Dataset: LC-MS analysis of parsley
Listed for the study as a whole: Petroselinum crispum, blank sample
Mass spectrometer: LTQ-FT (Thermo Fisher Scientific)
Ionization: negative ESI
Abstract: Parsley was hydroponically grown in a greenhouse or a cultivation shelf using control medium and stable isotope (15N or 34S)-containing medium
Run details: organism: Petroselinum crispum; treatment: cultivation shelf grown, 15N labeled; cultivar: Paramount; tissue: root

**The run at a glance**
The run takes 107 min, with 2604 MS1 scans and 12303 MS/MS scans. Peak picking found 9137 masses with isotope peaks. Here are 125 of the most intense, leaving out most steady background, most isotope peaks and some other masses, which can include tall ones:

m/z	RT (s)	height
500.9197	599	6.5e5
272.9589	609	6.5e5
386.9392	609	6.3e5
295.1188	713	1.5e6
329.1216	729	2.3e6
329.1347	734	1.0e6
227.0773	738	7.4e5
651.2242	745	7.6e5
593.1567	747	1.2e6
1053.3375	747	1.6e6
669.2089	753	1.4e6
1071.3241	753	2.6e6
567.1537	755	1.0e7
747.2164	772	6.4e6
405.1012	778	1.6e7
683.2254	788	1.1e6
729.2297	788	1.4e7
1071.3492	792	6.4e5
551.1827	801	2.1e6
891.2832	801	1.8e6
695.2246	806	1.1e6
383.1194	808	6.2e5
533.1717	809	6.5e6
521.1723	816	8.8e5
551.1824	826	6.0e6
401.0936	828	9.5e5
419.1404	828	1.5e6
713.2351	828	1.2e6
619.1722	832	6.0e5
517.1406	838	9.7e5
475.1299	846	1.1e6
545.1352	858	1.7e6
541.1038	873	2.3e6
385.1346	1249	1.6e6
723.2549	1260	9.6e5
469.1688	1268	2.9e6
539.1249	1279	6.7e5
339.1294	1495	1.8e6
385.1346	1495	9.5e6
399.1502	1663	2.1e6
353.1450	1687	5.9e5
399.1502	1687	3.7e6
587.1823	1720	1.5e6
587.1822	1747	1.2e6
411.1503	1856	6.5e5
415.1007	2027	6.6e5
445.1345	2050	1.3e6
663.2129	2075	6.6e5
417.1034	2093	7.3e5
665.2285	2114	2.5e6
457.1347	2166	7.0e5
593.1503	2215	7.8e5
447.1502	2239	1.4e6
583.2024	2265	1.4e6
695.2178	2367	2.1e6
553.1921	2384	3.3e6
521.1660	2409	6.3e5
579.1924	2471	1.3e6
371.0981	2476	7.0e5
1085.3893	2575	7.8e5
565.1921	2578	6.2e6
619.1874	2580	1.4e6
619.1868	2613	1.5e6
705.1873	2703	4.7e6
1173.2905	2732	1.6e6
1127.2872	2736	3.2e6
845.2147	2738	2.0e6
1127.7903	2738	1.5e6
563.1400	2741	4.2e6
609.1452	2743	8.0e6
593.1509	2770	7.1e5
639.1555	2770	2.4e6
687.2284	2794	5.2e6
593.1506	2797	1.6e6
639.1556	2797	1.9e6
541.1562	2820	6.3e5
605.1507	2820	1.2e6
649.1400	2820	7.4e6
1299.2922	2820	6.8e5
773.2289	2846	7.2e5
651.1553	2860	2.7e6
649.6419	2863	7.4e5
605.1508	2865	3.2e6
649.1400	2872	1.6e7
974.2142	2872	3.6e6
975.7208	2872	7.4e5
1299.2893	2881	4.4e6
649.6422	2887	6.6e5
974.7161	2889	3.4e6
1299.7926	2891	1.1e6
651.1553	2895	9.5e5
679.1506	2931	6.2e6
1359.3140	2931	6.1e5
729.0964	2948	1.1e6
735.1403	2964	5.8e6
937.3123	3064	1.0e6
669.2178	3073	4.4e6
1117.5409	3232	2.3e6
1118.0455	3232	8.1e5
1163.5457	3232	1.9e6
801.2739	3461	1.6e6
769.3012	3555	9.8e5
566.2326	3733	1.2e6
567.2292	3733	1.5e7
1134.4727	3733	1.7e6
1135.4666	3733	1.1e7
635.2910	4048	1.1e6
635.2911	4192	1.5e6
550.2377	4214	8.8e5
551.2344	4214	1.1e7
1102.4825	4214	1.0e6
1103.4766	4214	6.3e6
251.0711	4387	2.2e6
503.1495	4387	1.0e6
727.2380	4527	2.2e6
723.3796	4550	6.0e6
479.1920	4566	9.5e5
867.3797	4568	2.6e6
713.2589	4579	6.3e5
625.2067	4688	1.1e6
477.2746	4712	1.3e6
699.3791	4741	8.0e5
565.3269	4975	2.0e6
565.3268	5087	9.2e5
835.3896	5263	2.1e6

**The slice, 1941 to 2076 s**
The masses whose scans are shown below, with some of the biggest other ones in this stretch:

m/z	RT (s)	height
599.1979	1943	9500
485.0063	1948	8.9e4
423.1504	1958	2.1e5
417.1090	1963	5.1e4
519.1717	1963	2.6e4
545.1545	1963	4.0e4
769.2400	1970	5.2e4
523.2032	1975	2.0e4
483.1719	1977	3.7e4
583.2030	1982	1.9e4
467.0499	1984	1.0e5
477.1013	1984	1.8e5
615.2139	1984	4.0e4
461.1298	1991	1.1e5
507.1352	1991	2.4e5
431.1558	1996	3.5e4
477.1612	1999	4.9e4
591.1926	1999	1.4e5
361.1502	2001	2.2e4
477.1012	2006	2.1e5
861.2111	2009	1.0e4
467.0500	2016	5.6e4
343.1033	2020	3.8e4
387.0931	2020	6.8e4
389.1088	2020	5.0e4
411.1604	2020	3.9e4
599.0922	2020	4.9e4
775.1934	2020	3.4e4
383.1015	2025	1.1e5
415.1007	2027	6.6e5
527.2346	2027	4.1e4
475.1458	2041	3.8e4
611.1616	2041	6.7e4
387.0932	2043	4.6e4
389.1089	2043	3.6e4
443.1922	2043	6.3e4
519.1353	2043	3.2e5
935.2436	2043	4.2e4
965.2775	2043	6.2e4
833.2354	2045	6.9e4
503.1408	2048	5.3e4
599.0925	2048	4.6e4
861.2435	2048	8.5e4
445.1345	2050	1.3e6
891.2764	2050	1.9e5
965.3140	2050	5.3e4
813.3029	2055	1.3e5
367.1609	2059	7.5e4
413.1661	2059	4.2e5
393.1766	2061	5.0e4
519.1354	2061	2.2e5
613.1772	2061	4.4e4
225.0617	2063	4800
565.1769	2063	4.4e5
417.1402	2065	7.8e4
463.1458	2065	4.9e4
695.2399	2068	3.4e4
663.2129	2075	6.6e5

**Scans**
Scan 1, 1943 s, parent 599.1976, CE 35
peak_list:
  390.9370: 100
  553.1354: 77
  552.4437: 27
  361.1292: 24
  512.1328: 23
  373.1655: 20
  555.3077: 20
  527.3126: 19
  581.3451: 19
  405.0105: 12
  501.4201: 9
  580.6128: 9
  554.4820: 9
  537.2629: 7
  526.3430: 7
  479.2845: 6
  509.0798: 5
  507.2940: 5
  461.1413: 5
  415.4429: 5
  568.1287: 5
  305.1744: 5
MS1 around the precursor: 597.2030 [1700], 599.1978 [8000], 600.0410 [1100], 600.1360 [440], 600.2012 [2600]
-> Ion formula probably C27H35O15-. Some main peaks are unassigned, so the spectrum may be mixed.

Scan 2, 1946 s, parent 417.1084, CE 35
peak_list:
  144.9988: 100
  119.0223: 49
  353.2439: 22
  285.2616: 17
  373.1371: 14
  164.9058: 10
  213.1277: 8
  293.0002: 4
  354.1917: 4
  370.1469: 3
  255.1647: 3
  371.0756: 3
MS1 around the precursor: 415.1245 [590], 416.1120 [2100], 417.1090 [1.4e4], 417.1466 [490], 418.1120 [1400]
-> Candidate ion formulas, none certain: C15H21N4O8S- 0.15.

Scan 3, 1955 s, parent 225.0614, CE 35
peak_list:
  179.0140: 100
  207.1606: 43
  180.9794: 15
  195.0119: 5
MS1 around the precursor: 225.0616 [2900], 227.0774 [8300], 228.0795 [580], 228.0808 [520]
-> Ion formula probably C7H13O8-. Some main peaks are unassigned, so the spectrum may be mixed.

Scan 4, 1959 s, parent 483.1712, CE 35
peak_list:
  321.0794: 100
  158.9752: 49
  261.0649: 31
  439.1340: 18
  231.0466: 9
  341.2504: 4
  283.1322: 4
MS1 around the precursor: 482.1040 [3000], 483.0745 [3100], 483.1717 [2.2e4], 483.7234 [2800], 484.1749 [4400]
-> Candidate ion formulas, none certain: C22H32N2O6PS- 0.15.

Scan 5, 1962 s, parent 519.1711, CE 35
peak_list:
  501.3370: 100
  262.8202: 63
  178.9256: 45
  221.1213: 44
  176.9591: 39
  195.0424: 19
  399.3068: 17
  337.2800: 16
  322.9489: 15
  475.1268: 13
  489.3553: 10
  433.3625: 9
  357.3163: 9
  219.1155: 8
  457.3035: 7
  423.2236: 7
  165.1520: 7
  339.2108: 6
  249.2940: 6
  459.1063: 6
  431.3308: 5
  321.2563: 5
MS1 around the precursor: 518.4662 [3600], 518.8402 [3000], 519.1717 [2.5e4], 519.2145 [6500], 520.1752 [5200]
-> Ion formula probably C22H31O14-. Some main peaks are unassigned, so the spectrum may be mixed.

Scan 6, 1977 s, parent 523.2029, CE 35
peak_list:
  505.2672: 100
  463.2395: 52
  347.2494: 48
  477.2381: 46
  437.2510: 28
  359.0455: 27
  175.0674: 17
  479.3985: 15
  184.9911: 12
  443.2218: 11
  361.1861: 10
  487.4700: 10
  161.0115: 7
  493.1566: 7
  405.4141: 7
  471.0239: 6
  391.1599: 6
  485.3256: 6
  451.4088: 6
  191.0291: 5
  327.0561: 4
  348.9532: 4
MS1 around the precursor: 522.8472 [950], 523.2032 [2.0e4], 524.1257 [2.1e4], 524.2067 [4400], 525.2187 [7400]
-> Ion formula probably C22H35O14-. A better scan would help confirm this. Some main peaks are unassigned, so the spectrum may be mixed.

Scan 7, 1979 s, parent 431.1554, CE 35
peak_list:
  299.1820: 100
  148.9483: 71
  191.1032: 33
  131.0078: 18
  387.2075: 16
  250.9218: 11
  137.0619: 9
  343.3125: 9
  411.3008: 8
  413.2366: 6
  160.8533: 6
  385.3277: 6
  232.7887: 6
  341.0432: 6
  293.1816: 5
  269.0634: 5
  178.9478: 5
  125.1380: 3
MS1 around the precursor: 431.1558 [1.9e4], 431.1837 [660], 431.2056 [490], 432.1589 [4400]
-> Ion formula probably C19H27O11-. Another ion of the same compound would help confirm this. Some main peaks are unassigned, so the spectrum may be mixed.

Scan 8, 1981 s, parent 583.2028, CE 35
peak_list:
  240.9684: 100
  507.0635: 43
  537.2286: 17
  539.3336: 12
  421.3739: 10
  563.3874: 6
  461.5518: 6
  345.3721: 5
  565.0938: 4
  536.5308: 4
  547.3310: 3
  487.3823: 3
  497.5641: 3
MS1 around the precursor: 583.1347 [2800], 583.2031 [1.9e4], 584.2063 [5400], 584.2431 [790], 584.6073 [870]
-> Ion formula probably C27H35O14-. Estimated probability 0.57.

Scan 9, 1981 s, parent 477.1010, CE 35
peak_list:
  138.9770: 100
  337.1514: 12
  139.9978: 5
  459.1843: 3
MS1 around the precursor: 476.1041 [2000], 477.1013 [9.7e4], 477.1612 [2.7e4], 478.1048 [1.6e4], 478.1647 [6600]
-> Candidate ion formulas, none certain: C18H25N2O9S2- 0.34.

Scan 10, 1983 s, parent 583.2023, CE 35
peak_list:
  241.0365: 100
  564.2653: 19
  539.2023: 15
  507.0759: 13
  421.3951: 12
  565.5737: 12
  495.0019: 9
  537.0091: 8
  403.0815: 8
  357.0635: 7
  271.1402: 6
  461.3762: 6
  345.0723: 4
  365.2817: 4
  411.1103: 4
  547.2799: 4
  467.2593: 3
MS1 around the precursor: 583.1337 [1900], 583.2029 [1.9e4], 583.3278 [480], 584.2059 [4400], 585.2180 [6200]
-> Ion formula probably C27H35O14-. Estimated probability 0.68.
Peak formulas, by exact mass: 241.0365 C10H9O7-; 271.1402 C10H23O8-

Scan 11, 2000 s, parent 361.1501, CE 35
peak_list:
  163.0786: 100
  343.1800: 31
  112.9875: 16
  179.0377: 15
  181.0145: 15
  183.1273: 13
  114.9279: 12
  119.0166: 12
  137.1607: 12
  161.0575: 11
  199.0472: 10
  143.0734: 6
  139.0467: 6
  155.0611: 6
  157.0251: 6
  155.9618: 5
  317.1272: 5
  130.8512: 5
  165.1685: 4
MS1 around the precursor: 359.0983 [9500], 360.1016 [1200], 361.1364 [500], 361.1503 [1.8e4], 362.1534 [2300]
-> Ion formula probably C16H25O9-. Some main peaks are unassigned, so the spectrum may be mixed.

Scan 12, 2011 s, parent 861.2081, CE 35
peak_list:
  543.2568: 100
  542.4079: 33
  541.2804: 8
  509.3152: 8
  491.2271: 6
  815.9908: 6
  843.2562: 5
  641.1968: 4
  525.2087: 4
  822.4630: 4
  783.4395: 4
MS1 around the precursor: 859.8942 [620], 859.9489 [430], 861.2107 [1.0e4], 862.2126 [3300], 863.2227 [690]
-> Ion formula probably C39H41O22-.

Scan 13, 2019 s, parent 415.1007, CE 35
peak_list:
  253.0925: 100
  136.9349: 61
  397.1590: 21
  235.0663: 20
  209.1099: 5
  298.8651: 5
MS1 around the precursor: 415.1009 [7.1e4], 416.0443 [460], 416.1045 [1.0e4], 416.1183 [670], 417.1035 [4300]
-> Candidate ion formulas, none certain: C20H20ClN4O2S- 0.10.

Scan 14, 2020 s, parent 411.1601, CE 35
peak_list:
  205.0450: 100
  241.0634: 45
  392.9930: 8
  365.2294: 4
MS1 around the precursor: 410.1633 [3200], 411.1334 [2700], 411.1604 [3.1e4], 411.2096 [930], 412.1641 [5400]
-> Candidate ion formulas, none certain: C19H27N2O6S- 0.12.

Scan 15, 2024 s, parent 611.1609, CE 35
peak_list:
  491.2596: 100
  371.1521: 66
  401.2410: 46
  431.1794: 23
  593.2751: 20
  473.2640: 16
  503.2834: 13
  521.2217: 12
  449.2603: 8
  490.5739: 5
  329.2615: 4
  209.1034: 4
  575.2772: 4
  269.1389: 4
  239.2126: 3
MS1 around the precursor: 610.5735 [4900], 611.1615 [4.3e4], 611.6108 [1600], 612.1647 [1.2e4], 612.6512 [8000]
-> Ion formula probably C27H31O16-. A better scan would help confirm this. Some main peaks are unassigned, so the spectrum may be mixed.

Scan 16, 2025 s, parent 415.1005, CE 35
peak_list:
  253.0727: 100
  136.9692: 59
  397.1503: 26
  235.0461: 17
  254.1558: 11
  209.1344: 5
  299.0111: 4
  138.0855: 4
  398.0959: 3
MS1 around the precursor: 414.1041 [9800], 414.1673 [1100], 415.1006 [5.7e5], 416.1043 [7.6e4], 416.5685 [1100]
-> Candidate ion formulas, none certain: C20H20ClN4O2S- 0.21.

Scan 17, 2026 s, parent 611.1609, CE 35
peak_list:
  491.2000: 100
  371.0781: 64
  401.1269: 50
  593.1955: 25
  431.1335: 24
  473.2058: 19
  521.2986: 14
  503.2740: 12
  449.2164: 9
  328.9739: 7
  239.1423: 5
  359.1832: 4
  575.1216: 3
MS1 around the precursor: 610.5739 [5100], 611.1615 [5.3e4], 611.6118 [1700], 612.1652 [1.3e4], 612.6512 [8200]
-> Ion formula probably C27H31O16-. A better scan would help confirm this. Some main peaks are unassigned, so the spectrum may be mixed.

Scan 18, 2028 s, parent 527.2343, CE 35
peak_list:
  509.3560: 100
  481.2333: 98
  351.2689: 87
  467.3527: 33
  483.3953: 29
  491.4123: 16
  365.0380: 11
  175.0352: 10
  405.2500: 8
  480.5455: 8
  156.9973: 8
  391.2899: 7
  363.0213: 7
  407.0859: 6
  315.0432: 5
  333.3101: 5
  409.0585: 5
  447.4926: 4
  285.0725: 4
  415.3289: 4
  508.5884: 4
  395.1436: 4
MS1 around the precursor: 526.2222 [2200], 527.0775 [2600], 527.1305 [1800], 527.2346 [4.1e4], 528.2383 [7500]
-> Ion formula probably C22H39O14-. Some main peaks are unassigned, so the spectrum may be mixed.

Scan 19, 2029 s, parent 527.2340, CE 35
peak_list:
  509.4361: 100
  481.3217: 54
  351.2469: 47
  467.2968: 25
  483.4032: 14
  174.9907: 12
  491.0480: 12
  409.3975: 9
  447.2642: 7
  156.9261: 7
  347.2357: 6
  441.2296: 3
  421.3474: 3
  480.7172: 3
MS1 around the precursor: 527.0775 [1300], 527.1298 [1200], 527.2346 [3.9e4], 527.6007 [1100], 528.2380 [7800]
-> Ion formula probably C22H39O14-. A better scan would help confirm this. Some main peaks are unassigned, so the spectrum may be mixed.

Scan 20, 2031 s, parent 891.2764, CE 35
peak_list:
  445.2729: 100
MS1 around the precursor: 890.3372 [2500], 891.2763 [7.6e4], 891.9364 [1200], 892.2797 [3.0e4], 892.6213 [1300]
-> Ion formula probably C38H51O24-. Estimated probability 0.72.
Peak formulas, by exact mass: 445.2729 C30H37O3-

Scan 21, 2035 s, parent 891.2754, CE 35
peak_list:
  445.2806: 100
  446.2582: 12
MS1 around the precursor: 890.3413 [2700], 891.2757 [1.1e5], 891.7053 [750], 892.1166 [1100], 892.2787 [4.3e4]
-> Ion formula probably C38H51O24-. A better scan would help confirm this. Estimated probability 0.71.
Peak formulas, by exact mass: 445.2806 C23H41O8-

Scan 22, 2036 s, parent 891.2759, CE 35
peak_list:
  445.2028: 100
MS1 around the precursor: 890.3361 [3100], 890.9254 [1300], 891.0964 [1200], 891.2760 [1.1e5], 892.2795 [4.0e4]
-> Ion formula probably C38H51O24-. A better scan would help confirm this. Estimated probability 0.71.
Peak formulas, by exact mass: 445.2028 C28H29O5-

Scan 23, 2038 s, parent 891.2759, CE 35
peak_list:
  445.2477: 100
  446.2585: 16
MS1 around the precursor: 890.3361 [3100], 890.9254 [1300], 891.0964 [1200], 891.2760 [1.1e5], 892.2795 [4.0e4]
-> Ion formula probably C38H51O24-. A better scan would help confirm this.

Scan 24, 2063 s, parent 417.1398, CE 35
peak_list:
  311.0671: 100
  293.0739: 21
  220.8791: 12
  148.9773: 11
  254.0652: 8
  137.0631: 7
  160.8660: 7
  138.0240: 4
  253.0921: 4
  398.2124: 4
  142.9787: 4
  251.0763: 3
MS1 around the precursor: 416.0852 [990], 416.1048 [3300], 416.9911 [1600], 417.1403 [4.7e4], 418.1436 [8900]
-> Candidate ion formulas, none certain: C20H22FN4O3S- 0.88. The first would be C20H23FN4O3S as [M-H]-. Assuming C20H22FN4O3S-: peaks explained: 311.0671 C17H12FN2OS-, 293.0739 C17H10FN2O2-, 253.0921 C11H14FN4S-, 138.0240 C3H8NO3S-.

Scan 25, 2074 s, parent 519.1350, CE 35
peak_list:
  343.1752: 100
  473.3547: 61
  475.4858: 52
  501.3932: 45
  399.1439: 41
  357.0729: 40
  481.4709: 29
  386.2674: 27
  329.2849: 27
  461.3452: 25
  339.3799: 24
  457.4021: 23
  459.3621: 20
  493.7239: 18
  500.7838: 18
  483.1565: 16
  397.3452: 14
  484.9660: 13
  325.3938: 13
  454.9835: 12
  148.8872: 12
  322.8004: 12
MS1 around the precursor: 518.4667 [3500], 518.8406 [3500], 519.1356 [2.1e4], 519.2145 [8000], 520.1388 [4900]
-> Ion formula probably C21H27O15-. Some main peaks are unassigned, so the spectrum may be mixed. The spectrum may be mixed.

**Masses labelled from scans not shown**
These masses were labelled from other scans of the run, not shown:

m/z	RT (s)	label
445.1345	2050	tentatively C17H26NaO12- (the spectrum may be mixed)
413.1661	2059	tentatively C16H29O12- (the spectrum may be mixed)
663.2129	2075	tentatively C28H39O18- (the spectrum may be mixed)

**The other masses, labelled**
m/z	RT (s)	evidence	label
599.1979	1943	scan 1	tentatively C27H35O15- (the spectrum may be mixed)
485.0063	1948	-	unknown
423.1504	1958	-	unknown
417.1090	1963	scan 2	unknown
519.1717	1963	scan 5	tentatively C22H31O14- (the spectrum may be mixed)
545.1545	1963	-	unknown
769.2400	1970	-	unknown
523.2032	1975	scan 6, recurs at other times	tentatively C22H35O14- (the spectrum may be mixed) (perhaps background, or a peak's tail)
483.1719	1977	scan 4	unknown
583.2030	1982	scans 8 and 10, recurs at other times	tentatively C27H35O14- (perhaps background, or a peak's tail)
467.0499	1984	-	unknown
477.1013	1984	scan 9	unknown
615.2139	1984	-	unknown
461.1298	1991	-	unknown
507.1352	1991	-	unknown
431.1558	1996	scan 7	tentatively C19H27O11- (the spectrum may be mixed)
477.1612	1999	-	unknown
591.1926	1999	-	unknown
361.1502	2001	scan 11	tentatively C16H25O9- (the spectrum may be mixed)
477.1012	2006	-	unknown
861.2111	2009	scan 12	tentatively C39H41O22-
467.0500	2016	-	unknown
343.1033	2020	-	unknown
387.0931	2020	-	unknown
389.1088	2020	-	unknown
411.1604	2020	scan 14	unknown
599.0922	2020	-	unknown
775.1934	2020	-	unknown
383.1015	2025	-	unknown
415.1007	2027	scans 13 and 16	unknown
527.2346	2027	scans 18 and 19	tentatively C22H39O14- (the spectrum may be mixed)
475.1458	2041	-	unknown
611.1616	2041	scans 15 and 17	tentatively C27H31O16- (the spectrum may be mixed)
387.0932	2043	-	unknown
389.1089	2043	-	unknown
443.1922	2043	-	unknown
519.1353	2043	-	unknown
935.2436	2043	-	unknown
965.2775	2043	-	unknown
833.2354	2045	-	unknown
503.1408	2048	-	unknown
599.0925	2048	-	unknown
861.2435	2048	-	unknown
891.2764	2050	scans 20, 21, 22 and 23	tentatively C38H51O24-
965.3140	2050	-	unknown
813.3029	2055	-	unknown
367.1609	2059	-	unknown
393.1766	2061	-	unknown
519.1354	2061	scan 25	tentatively C21H27O15- (the spectrum may be mixed)
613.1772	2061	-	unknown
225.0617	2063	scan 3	tentatively C7H13O8- (the spectrum may be mixed)
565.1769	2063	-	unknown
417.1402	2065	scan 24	unknown
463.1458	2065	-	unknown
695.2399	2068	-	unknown